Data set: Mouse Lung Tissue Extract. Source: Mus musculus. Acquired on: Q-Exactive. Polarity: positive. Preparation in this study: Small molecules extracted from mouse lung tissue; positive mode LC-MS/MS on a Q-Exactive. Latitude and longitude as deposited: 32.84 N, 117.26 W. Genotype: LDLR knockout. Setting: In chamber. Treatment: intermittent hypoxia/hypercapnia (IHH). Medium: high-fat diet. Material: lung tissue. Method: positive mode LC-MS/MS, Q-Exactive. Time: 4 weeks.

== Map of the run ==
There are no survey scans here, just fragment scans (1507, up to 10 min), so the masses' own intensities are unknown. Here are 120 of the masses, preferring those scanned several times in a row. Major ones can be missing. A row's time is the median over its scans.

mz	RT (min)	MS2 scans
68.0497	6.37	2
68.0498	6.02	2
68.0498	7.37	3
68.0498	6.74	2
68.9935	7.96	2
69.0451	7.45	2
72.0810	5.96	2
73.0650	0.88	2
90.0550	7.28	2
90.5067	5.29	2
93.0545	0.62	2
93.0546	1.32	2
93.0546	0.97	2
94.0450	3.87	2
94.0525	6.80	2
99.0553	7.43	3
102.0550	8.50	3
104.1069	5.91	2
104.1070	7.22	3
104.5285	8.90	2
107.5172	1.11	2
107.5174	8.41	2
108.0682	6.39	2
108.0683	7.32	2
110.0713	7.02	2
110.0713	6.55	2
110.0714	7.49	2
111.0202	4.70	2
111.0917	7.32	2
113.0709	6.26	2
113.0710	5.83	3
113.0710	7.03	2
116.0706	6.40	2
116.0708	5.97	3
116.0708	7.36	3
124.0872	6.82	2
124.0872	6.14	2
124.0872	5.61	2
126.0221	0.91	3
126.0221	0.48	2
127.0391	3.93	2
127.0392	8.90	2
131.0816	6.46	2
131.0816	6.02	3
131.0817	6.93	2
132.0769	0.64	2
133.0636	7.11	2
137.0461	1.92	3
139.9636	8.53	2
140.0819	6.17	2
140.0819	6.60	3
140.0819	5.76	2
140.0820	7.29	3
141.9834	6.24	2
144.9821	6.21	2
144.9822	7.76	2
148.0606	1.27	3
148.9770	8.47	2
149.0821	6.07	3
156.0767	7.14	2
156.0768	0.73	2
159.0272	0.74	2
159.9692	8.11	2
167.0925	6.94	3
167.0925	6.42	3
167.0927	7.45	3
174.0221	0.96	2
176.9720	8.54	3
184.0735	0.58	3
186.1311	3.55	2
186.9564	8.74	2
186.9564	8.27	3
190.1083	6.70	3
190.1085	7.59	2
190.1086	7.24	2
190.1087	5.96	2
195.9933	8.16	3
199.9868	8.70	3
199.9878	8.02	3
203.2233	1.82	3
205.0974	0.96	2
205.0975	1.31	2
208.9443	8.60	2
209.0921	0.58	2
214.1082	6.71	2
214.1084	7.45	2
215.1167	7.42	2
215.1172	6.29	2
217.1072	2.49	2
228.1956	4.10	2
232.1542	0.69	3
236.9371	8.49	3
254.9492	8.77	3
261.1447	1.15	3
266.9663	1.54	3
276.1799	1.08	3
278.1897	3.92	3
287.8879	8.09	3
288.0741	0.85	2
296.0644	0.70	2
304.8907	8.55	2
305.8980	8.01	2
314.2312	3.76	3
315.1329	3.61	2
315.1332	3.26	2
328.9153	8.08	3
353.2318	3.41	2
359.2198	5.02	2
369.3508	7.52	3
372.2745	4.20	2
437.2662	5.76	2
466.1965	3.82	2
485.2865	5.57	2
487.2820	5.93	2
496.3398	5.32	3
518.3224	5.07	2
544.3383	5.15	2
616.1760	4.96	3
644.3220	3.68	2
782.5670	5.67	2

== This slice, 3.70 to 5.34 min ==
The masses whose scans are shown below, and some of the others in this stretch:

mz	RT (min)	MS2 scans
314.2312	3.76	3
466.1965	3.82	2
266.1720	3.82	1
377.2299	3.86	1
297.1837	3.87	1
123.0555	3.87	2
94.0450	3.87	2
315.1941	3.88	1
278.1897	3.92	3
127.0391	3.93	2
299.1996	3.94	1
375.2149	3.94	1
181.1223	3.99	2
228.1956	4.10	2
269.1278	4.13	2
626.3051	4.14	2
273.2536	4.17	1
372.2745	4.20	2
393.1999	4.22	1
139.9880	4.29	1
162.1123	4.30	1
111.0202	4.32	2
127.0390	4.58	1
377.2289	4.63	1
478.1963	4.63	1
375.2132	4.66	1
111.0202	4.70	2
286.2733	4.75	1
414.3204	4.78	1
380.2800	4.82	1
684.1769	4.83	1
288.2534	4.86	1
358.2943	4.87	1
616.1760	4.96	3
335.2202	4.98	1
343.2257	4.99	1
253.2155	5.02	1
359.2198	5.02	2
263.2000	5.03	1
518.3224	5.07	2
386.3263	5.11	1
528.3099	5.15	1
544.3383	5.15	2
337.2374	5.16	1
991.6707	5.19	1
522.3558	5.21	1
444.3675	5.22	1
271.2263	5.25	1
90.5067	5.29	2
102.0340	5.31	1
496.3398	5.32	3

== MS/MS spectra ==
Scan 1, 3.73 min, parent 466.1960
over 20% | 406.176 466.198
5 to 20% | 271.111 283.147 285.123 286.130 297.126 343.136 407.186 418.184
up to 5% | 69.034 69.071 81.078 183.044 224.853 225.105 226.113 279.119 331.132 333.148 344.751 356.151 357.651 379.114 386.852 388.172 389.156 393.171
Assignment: Ion C25H28N3O6+, likely [M+H]+ of C25H27N3O6; structure open. Class: Tetrapyrroles and derivatives.
Assigned peaks: 466.198 C25H28N3O6+ precursor; 406.176 C23H24N3O4+ (loss of C2H4O2); 393.171 C24H25O5+ (loss of CH3N3O); 356.151 C20H22NO5+; 333.148 C22H21O3+; 297.126 C20H15N3+•; 286.130 C13H20NO6+; 285.123 C16H17N2O3+; 283.147 C22H19+; 271.111 C20H15O+; 183.044 C12H7O2+; 69.071 C5H9+; 69.034 C4H5O+

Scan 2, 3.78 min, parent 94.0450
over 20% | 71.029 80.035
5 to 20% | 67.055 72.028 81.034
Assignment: No confident formula. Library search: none.

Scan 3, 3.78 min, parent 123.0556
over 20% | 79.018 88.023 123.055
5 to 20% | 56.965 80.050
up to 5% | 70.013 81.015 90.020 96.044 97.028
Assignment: Ion C6H7N2O+, likely [M+H]+ of C6H6N2O; structure open.

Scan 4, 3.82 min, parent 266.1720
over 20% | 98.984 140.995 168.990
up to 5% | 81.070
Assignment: The ion is C13H25NNaO3+. Another ion of the same compound would help confirm this.

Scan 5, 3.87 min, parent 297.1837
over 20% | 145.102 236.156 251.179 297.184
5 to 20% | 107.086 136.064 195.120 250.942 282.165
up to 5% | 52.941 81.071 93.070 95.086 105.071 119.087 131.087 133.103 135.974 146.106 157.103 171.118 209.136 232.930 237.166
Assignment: Ion formula probably C20H25O2+. Another ion of the same compound would help confirm this.
Assigned peaks: 297.184 C20H25O2+ precursor; 251.179 C19H23+ (loss of CH2O2); 236.156 C18H20+•; 145.102 C11H13+; 107.086 C8H11+; 105.071 C8H9+; 95.086 C7H11+; 93.070 C7H9+; 81.071 C6H9+

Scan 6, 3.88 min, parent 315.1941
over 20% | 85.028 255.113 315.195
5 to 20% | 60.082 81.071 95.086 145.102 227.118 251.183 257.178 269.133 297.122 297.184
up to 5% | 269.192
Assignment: The ion is C20H27O3+. A better scan would help confirm this.
Assigned peaks: 315.195 C20H27O3+ precursor; 297.184 C20H25O2+ (loss of H2O); 145.102 C11H13+; 95.086 C7H11+; 85.028 C4H5O2+; 81.071 C6H9+
Possible structures for C20H28O4 [M+H-H2O]+ (probability): CC(C)(O)c1ccc2c(c1)C(O)CC1C(C)(C(=O)O)CCCC21C, p=16%; CC(C)(O)c1ccc2c(c1)CCC1C(C)(C(=O)O)CCC(O)C21C, p=3%; not listed, p=81%

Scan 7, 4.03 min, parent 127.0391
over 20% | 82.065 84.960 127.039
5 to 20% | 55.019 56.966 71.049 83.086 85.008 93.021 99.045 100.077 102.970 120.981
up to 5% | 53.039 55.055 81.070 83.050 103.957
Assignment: The ion is C6H7O3+. Another ion of the same compound would help confirm this. Much of the strong signal is not assigned to this ion.

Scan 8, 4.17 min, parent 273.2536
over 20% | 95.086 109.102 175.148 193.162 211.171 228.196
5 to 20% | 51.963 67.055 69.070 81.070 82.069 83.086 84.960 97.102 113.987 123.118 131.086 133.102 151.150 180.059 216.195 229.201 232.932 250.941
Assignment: Mass differences fit C2H7N to 228.196. Low-mass fragments fit 97.102 C7H13+, 95.086 C7H11+, 83.086 C6H11+, 69.070 C5H9+. Ranked ion formulas (unconfirmed): C15H33N2O2+, score 0.18. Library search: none.

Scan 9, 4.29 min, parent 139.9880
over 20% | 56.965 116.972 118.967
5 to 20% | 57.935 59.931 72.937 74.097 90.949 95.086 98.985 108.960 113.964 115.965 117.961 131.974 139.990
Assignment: Reads as inorganic or metal-containing ion.

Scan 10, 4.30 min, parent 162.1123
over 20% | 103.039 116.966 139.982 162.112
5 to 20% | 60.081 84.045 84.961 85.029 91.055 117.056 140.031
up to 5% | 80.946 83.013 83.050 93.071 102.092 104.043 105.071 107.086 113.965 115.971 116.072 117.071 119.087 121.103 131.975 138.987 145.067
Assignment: The ion is C7H16NO3+.

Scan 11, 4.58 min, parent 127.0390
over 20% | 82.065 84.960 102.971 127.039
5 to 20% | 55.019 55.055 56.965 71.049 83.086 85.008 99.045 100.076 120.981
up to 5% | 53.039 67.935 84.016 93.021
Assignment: The ion is C6H7O3+. Another ion of the same compound would help confirm this. Much of the strong signal is not assigned to this ion.

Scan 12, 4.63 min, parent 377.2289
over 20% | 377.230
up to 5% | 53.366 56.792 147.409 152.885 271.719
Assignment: Ion formula probably C20H34NaO5+. Another ion of the same compound would help confirm this.

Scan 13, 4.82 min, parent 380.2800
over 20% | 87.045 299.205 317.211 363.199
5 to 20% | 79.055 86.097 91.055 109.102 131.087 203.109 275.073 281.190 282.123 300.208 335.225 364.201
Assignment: Ion formula probably C22H38NO4+.
Assigned peaks: 317.211 C20H29O3+; 281.190 C20H25O+; 109.102 C8H13+; 91.055 C7H7+; 87.045 C4H7O2+; 79.055 C6H7+

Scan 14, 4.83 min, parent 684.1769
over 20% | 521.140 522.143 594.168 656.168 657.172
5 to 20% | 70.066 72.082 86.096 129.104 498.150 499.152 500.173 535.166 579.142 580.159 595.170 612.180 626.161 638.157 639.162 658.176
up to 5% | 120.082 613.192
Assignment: Low-mass fragments fit 86.096 C5H12N+, 72.082 C4H10N+, 70.066 C4H8N+. Possible markers: 86.096 (leucine or isoleucine immonium). No confident formula. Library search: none.

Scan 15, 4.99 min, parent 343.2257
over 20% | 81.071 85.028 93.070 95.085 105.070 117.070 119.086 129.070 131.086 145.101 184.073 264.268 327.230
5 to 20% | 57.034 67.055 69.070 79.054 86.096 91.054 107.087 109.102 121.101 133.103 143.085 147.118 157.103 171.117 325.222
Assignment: Low-mass fragments fit 171.117 C13H15+, 145.101 C11H13+, 143.085 C11H11+, 131.086 C10H11+, 129.070 C10H9+, 121.101 C9H13+, 119.086 C9H11+, 117.070 C9H9+, 105.070 C8H9+, 95.085 C7H11+, 93.070 C7H9+, 91.054 C7H7+, 86.096 C5H12N+, 85.028 C4H5O2+, 81.071 C6H9+, 79.054 C6H7+, 69.070 C5H9+, 67.055 C5H7+, 57.034 C3H5O+. Possible markers: 91.054 (benzyl or tropylium). No confident formula. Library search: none.

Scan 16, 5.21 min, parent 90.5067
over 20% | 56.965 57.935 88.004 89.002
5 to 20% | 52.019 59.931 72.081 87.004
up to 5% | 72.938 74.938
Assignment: No confident formula. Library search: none.

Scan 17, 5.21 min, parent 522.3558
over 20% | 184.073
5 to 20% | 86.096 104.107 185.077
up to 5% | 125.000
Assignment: Lipid: LPC 18:1 (C26H52NO7P, [M+H]+).
Assigned peaks: 184.073 C5H15NO4P+; 125.000 C2H6O4P+; 104.107 C5H14NO+; 86.096 C5H12N+

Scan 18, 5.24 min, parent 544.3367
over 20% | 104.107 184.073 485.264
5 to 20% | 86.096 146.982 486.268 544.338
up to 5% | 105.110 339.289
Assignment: Appears at about the same time as scan 17, and together they fit one molecule, C26H52NO7P, as [M+H]+ there and [M+Na]+ here. Level 3: C26H52NO7P | [M+Na]+ | LPC 18:1 or isomer.
Assigned peaks: 544.338 C26H52NNaO7P+ precursor; 485.264 C23H43NaO7P+ (loss of C3H9N); 146.982 C2H5NaO4P+; 104.107 C5H14NO+; 86.096 C5H12N+

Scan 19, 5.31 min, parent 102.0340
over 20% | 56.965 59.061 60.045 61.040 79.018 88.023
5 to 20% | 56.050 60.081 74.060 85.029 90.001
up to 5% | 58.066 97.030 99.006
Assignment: No confident formula. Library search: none.

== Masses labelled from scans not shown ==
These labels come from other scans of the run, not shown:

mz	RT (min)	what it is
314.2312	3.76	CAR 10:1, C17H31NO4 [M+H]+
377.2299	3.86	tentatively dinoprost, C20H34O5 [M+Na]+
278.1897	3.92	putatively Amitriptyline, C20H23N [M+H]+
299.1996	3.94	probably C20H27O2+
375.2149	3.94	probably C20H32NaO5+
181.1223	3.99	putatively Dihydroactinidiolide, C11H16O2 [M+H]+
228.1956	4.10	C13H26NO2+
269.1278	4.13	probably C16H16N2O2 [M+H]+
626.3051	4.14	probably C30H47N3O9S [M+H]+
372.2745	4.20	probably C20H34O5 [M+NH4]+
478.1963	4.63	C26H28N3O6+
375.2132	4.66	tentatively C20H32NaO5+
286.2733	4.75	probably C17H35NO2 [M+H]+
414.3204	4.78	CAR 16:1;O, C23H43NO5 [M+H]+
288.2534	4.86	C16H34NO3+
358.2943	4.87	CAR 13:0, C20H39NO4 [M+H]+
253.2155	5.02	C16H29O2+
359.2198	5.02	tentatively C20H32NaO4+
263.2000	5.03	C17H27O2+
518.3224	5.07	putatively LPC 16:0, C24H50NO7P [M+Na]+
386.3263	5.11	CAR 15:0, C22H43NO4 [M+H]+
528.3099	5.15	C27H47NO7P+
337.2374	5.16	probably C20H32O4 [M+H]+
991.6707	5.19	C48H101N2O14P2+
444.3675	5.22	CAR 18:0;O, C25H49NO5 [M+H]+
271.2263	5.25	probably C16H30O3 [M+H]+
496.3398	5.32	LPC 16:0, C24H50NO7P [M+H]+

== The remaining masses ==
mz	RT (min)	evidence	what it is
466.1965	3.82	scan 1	probably C25H27N3O6 [M+H]+
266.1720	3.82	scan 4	probably C13H25NNaO3+
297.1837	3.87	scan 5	tentatively C20H25O2+
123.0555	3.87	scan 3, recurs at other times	probably C6H6N2O [M+H]+ (perhaps background, or a peak's tail)
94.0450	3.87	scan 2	unlabelled
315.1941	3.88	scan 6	probably C20H27O3+
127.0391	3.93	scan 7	probably C6H7O3+ (the spectrum may be mixed)
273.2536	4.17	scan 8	unlabelled
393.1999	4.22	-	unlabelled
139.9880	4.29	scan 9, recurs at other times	probably an inorganic or metal-containing ion (perhaps background, or a peak's tail)
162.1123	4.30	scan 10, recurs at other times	probably C7H16NO3+ (perhaps background, or a peak's tail)
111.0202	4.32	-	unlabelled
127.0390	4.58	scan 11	probably C6H7O3+ (the spectrum may be mixed)
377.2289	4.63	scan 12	tentatively C20H34NaO5+
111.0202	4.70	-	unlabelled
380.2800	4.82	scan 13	tentatively C22H38NO4+
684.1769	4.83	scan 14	unlabelled
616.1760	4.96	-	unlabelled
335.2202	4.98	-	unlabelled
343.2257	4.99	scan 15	unlabelled
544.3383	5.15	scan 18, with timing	probably [M+Na]+ of the molecule that gives 522.3558 (LPC 18:1)
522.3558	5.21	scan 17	LPC 18:1, C26H52NO7P [M+H]+
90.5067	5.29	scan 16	unlabelled
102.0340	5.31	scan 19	unlabelled

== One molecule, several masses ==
- At 5.21 min, 2 masses probably come from one molecule, LPC 18:1 (C26H52NO7P): 522.3558 [M+H]+ and 544.3383 [M+Na]+.